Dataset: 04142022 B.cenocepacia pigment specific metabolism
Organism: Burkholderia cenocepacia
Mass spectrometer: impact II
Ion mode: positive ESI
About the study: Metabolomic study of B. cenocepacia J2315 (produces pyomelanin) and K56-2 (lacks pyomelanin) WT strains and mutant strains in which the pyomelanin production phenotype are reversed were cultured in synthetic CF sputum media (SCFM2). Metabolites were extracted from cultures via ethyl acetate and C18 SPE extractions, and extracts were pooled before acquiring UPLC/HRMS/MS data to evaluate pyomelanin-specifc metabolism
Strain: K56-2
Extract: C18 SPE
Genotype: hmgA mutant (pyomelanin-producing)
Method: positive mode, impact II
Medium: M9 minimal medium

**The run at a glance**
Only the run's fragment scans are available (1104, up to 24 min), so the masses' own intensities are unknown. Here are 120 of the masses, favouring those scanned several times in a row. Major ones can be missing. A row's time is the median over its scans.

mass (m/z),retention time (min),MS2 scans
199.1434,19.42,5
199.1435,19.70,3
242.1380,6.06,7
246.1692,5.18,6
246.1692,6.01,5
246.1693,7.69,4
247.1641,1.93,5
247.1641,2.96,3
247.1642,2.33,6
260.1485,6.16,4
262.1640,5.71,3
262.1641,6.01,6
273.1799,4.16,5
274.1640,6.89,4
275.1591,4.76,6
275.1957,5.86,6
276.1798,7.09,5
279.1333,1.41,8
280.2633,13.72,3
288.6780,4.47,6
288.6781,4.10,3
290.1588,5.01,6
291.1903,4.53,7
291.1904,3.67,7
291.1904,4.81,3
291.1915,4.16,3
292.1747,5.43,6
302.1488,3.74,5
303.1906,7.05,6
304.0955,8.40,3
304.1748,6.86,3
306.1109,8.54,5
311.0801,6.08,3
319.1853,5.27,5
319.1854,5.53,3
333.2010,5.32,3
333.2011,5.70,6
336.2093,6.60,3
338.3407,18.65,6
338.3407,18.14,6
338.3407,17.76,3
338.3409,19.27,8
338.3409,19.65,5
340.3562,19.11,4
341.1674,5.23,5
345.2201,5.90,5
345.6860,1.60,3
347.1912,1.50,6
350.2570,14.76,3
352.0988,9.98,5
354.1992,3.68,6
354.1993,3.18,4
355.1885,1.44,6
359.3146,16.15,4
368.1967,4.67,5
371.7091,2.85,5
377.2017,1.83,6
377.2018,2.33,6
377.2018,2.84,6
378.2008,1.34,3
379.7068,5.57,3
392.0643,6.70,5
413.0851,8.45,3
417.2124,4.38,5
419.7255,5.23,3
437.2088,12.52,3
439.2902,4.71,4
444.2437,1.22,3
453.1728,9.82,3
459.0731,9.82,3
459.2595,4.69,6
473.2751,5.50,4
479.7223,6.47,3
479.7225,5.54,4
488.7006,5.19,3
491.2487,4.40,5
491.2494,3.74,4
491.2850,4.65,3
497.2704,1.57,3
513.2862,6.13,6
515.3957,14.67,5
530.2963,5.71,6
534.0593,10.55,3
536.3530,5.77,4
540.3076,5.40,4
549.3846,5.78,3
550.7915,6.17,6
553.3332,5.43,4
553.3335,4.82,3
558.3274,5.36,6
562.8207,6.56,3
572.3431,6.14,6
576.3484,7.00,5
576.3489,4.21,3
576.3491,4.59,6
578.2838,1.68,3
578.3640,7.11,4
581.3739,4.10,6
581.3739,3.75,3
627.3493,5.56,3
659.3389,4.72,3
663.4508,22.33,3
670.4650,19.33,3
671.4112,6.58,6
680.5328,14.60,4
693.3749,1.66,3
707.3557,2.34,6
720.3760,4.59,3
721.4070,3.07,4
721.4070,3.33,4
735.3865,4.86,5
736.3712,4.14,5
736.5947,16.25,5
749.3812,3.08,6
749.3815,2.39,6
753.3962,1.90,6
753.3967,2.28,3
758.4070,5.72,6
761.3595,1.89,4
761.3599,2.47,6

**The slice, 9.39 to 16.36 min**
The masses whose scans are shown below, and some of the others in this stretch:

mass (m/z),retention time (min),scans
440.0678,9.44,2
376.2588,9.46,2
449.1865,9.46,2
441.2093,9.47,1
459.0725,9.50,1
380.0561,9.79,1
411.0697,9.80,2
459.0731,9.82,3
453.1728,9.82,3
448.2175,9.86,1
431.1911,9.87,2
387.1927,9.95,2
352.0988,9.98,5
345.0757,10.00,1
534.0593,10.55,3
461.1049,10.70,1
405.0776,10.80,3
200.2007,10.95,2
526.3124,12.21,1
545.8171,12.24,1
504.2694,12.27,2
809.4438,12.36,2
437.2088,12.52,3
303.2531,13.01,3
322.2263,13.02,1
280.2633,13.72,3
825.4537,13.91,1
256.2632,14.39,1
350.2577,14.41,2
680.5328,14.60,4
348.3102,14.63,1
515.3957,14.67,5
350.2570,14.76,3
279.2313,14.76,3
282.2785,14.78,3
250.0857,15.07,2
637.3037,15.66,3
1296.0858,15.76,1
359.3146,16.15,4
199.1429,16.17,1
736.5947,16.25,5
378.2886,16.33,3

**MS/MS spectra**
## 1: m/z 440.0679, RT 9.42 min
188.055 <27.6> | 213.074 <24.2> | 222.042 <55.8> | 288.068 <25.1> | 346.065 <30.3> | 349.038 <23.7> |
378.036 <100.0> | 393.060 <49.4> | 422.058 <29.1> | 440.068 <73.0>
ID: Losses from the precursor: H2O to 422.058.

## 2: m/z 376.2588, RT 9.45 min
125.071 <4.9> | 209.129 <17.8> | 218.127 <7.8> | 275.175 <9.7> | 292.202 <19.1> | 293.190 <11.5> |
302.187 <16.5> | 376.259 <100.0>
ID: Tentatively CC(C)(C)C(=O)Nc1cc(NC(=O)C(C)(C)C)cc(NC(=O)C(C)(C)C)c1 (C21H33N3O3, [M+H]+). Likely class: Benzene and substituted derivatives.
Ranked candidates for C21H33N3O3 [M+H]+:
  CC(C)(C)C(=O)Nc1cc(NC(=O)C(C)(C)C)cc(NC(=O)C(C)(C)C)c1: 0.69
  something else: 0.31
Assigned peaks:
  376.259 = precursor
  302.187 = C17H24N3O2+ loss of C4H10O
  292.202 = C16H26N3O2+ loss of C5H8O
  275.175 = C16H23N2O2+
  218.127 = C12H16N3O+
  209.129 = C11H17N2O2+
  125.071 = C6H9N2O+

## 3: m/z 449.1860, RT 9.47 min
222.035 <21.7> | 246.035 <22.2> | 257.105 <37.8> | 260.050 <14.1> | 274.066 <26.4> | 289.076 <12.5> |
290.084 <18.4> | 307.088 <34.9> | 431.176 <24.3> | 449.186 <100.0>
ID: Losses from the precursor: H2O to 431.176.

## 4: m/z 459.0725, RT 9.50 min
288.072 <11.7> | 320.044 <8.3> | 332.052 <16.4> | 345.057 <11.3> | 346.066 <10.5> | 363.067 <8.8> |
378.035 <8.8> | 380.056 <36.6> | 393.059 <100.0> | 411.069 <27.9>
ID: Losses from the precursor: CH4S to 411.069. Ranked ion formulas (unconfirmed): C14H23N2O11S2+, score 0.16.

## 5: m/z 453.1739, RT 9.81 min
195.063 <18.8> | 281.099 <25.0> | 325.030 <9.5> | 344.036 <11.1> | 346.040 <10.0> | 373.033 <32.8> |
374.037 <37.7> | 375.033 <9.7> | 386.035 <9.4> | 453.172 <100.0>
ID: C20H30NaO10+; most likely C20H30O10 as [M+Na]+. No structure assigned.

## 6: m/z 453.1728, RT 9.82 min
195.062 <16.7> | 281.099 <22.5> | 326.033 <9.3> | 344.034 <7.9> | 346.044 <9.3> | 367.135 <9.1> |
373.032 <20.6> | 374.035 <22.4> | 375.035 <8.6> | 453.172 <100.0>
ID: C20H30NaO10+; most likely C20H30O10 as [M+Na]+. No structure assigned.

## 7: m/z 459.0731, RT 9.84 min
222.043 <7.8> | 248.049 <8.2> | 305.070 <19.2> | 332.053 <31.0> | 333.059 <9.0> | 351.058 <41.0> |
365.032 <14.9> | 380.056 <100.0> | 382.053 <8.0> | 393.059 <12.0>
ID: Ranked ion formulas (unconfirmed): C14H23N2O11S2+, score 0.10.

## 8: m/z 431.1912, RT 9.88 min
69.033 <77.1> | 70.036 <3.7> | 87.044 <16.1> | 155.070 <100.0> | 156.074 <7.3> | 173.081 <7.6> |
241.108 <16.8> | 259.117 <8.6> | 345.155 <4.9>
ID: Elutes with scan 5, and together they fit one molecule, C20H30O10, as [M+Na]+ there and [M+H]+ here. Tentatively CC1CC(=O)OC(C)CC(=O)OC(C)CC(=O)OC(C)CC(=O)OC(C)CC(=O)O1 (C20H30O10, [M+H]+).
Ranked candidates for C20H30O10 [M+H]+:
  CC1CC(=O)OC(C)CC(=O)OC(C)CC(=O)OC(C)CC(=O)OC(C)CC(=O)O1: 0.56
  something else: 0.44
Assigned peaks:
  345.155 = C16H25O8+ loss of C4H6O2
  259.117 = C12H19O6+
  241.108 = C12H17O5+
  173.081 = C8H13O4+
  155.070 = C8H11O3+
  87.044 = C4H7O2+
  69.033 = C4H5O+

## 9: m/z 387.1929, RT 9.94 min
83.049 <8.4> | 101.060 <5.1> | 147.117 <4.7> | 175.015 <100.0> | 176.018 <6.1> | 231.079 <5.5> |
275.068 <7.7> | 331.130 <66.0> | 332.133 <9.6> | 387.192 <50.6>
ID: Best ion formula, uncertain: C21H27N2O5+. This scan alone may not settle the call.

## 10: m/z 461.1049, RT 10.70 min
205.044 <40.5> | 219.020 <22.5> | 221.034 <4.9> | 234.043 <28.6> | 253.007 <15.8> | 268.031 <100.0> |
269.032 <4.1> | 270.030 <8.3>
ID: Ranked ion formulas (unconfirmed): C16H22N4O10P+, score 0.12.

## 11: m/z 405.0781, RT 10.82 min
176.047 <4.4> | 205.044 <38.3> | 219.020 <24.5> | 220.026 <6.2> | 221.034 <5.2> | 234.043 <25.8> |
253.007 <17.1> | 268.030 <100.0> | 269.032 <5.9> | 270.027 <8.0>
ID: Unassigned.

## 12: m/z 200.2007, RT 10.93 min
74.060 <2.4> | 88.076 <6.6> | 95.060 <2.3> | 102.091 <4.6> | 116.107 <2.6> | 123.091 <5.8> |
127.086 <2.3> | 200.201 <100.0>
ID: Likely Dodecanamide, CCCCCCCCCCCC(N)=O or a close isomer (C12H25NO, [M+H]+).
Assigned peaks:
  200.201 = precursor
  116.107 = C6H14NO+ loss of C6H12
  102.091 = C5H12NO+ loss of C7H14
  88.076 = C4H10NO+
  74.060 = C3H8NO+

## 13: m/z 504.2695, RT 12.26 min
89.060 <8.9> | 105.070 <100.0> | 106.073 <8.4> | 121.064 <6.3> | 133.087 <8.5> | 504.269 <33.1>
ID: Small ions: 105.070 C8H9+, 89.060 C4H9O2+.

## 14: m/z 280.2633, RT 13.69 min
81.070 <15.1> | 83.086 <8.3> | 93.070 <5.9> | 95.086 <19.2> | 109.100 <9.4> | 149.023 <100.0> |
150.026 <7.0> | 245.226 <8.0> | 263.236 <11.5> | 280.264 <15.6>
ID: Best ion formula, uncertain: C18H34NO+. Some main peaks are unassigned, so the spectrum may be mixed.

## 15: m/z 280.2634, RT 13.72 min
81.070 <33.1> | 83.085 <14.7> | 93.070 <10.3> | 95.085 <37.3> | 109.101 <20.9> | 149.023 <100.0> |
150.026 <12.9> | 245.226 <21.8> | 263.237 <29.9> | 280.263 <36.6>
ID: Ion formula C18H34NO+; adduct and structure open.
Assigned peaks:
  280.263 = precursor
  263.237 = C18H31O+ loss of NH3
  245.226 = C18H29+ loss of H2O + NH3
  109.101 = C8H13+
  95.085 = C7H11+
  93.070 = C7H9+
  83.085 = C6H11+
  81.070 = C6H9+

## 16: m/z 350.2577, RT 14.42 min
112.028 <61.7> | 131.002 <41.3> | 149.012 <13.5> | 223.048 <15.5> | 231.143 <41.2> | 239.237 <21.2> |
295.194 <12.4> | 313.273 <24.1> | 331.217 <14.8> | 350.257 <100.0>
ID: Not annotated.

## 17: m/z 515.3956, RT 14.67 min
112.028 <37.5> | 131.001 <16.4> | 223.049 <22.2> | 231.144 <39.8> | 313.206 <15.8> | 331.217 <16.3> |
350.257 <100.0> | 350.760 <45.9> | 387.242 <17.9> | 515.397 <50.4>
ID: Unknown.

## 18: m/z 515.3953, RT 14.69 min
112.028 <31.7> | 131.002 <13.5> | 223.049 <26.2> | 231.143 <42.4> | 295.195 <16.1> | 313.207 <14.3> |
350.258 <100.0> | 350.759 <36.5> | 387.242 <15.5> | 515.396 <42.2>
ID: Unknown.

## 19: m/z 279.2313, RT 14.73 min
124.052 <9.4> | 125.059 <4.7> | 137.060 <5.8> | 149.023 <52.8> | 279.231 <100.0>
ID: Best ion formula, uncertain: C18H31O2+. This scan alone may not settle the call.

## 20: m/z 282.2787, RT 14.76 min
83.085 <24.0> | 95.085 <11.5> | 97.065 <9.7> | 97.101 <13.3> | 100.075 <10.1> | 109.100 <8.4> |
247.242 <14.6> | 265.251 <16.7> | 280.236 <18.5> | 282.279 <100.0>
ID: C18H36NO+; most likely C18H35NO as [M+H]+. No structure assigned. Likely class: Fatty Acyls.
Assigned peaks:
  282.279 = precursor
  265.251 = C18H33O+ loss of NH3
  247.242 = C18H31+ loss of H2O + NH3
  109.100 = C8H13+
  100.075 = C5H10NO+
  97.101 = C7H13+
  97.065 = C6H9O+
  95.085 = C7H11+
  83.085 = C6H11+

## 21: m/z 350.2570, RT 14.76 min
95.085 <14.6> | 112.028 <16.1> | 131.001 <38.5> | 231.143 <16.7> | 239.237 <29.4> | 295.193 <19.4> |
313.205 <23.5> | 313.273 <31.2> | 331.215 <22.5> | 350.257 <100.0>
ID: Small ions: 95.085 C7H11+.

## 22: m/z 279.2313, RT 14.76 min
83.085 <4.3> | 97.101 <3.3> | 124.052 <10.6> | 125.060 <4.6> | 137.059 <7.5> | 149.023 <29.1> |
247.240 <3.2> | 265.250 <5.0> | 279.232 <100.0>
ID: Best ion formula, uncertain: C18H31O2+. This scan alone may not settle the call.

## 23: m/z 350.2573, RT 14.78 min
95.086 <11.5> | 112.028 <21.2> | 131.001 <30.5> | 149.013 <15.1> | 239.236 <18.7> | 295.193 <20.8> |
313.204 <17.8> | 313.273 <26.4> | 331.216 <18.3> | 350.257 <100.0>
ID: Small ions: 95.086 C7H11+.

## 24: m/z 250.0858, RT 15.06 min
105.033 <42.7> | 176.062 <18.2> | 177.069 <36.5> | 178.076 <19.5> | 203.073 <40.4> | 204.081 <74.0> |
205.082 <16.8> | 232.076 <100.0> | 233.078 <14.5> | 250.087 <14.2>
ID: Putatively 2-Cyano-3,3-diphenylacrylic acid (C16H11NO2, [M+H]+): N#CC(C(=O)O)=C(c1ccccc1)c1ccccc1 Regioisomers cannot be ruled out by MS2.
Assigned peaks:
  250.087 = precursor
  232.076 = C16H10NO+ loss of H2O
  204.081 = C15H10N+ loss of CH2O2
  203.073 = C15H9N+•
  177.069 = C14H9+ loss of C2H3NO2
  176.062 = C14H8+•
  105.033 = C7H5O+

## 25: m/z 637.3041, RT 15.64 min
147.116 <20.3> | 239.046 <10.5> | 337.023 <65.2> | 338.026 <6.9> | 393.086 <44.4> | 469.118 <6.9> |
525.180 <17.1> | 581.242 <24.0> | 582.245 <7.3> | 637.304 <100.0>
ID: Best ion formula, uncertain: C33H51O8P2+.
Ranked candidates for C33H50O8P2 [M+H]+:
  CC(C)(C)c1ccc(OP2(=O)OCC3(CO2)COP(=O)(Oc2ccc(C(C)(C)C)cc2C(C)(C)C)OC3)c(C(C)(C)C)c1: 0.47
  something else: 0.53
Assigned peaks:
  637.304 = precursor
  581.242 = C29H43O8P2+ loss of C4H8
  525.180 = C25H35O8P2+
  469.118 = C21H27O8P2+
  393.086 = C15H23O8P2+
  337.023 = C11H15O8P2+
  239.046 = C11H12O4P+
  147.116 = C11H15+

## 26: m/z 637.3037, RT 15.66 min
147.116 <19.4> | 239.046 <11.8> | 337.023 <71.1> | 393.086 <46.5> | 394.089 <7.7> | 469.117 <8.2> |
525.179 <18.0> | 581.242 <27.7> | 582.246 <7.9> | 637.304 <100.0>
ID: Best ion formula, uncertain: C33H51O8P2+.
Ranked candidates for C33H50O8P2 [M+H]+:
  CC(C)(C)c1ccc(OP2(=O)OCC3(CO2)COP(=O)(Oc2ccc(C(C)(C)C)cc2C(C)(C)C)OC3)c(C(C)(C)C)c1: 0.47
  something else: 0.53
Assigned peaks:
  637.304 = precursor
  581.242 = C29H43O8P2+ loss of C4H8
  525.179 = C25H35O8P2+
  469.117 = C21H27O8P2+
  393.086 = C15H23O8P2+
  337.023 = C11H15O8P2+
  239.046 = C11H12O4P+
  147.116 = C11H15+

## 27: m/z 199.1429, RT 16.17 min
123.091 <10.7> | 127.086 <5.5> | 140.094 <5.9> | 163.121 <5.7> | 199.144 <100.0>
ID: Ion formula C10H19N2O2+; adduct and structure open.
Assigned peaks:
  199.144 = precursor
  127.086 = C6H11N2O+ loss of C4H8O
  123.091 = C7H11N2+ loss of C3H8O2

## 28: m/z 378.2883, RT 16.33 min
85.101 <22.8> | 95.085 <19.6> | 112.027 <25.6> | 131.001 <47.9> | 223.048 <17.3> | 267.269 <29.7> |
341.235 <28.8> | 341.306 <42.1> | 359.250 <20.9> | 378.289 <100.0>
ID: Small ions: 95.085 C7H11+, 85.101 C6H13+.

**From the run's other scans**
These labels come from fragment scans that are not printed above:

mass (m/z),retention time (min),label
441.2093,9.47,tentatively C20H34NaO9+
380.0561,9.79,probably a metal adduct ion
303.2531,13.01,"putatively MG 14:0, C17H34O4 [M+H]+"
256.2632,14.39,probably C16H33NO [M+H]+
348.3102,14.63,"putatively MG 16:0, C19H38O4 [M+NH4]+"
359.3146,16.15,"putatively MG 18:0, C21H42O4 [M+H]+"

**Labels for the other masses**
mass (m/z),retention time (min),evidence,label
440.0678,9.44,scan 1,unknown
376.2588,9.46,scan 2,"tentatively CC(C)(C)C(=O)Nc1cc(NC(=O)C(C)(C)C)cc(NC(=O)C(C)(C)C)c1, C21H33N3O3 [M+H]+, usually a lab contaminant"
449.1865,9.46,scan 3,unknown
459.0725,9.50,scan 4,unknown
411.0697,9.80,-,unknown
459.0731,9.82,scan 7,unknown
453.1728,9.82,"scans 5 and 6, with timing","probably [M+Na]+ of the molecule that gives 431.1911 (C20H30O10), usually a lab contaminant"
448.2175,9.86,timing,"probably [M+NH4]+ of the molecule that gives 431.1911 (C20H30O10), usually a lab contaminant"
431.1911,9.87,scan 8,"tentatively CC1CC(=O)OC(C)CC(=O)OC(C)CC(=O)OC(C)CC(=O)OC(C)CC(=O)O1, C20H30O10 [M+H]+, usually a lab contaminant"
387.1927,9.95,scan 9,tentatively C21H27N2O5+
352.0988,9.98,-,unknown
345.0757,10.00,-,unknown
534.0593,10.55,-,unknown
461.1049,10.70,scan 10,unknown
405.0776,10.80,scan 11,unknown
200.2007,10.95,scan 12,"likely Dodecanamide or an isomer, C12H25NO [M+H]+, usually a lab contaminant"
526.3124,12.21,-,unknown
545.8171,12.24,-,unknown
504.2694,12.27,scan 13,unknown
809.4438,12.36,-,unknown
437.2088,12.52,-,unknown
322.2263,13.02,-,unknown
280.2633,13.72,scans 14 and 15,tentatively C18H34NO+ (the spectrum may be mixed)
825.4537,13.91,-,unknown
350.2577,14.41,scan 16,unknown
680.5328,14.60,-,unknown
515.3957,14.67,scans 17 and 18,unknown
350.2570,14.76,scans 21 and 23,unknown
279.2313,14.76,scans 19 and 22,tentatively C18H31O2+
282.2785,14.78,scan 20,probably C18H35NO [M+H]+
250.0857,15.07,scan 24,"putatively 2-Cyano-3,3-diphenylacrylic acid, C16H11NO2 [M+H]+"
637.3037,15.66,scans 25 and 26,tentatively C33H51O8P2+
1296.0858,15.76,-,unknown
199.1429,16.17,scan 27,C10H19N2O2+
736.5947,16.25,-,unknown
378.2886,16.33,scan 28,unknown

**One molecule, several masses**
- At 9.87 min, 3 masses probably come from one molecule, tentatively CC1CC(=O)OC(C)CC(=O)OC(C)CC(=O)OC(C)CC(=O)OC(C)CC(=O)O1 (C20H30O10), usually a lab contaminant: 431.1911 [M+H]+, 453.1728 [M+Na]+ and 448.2175 [M+NH4]+.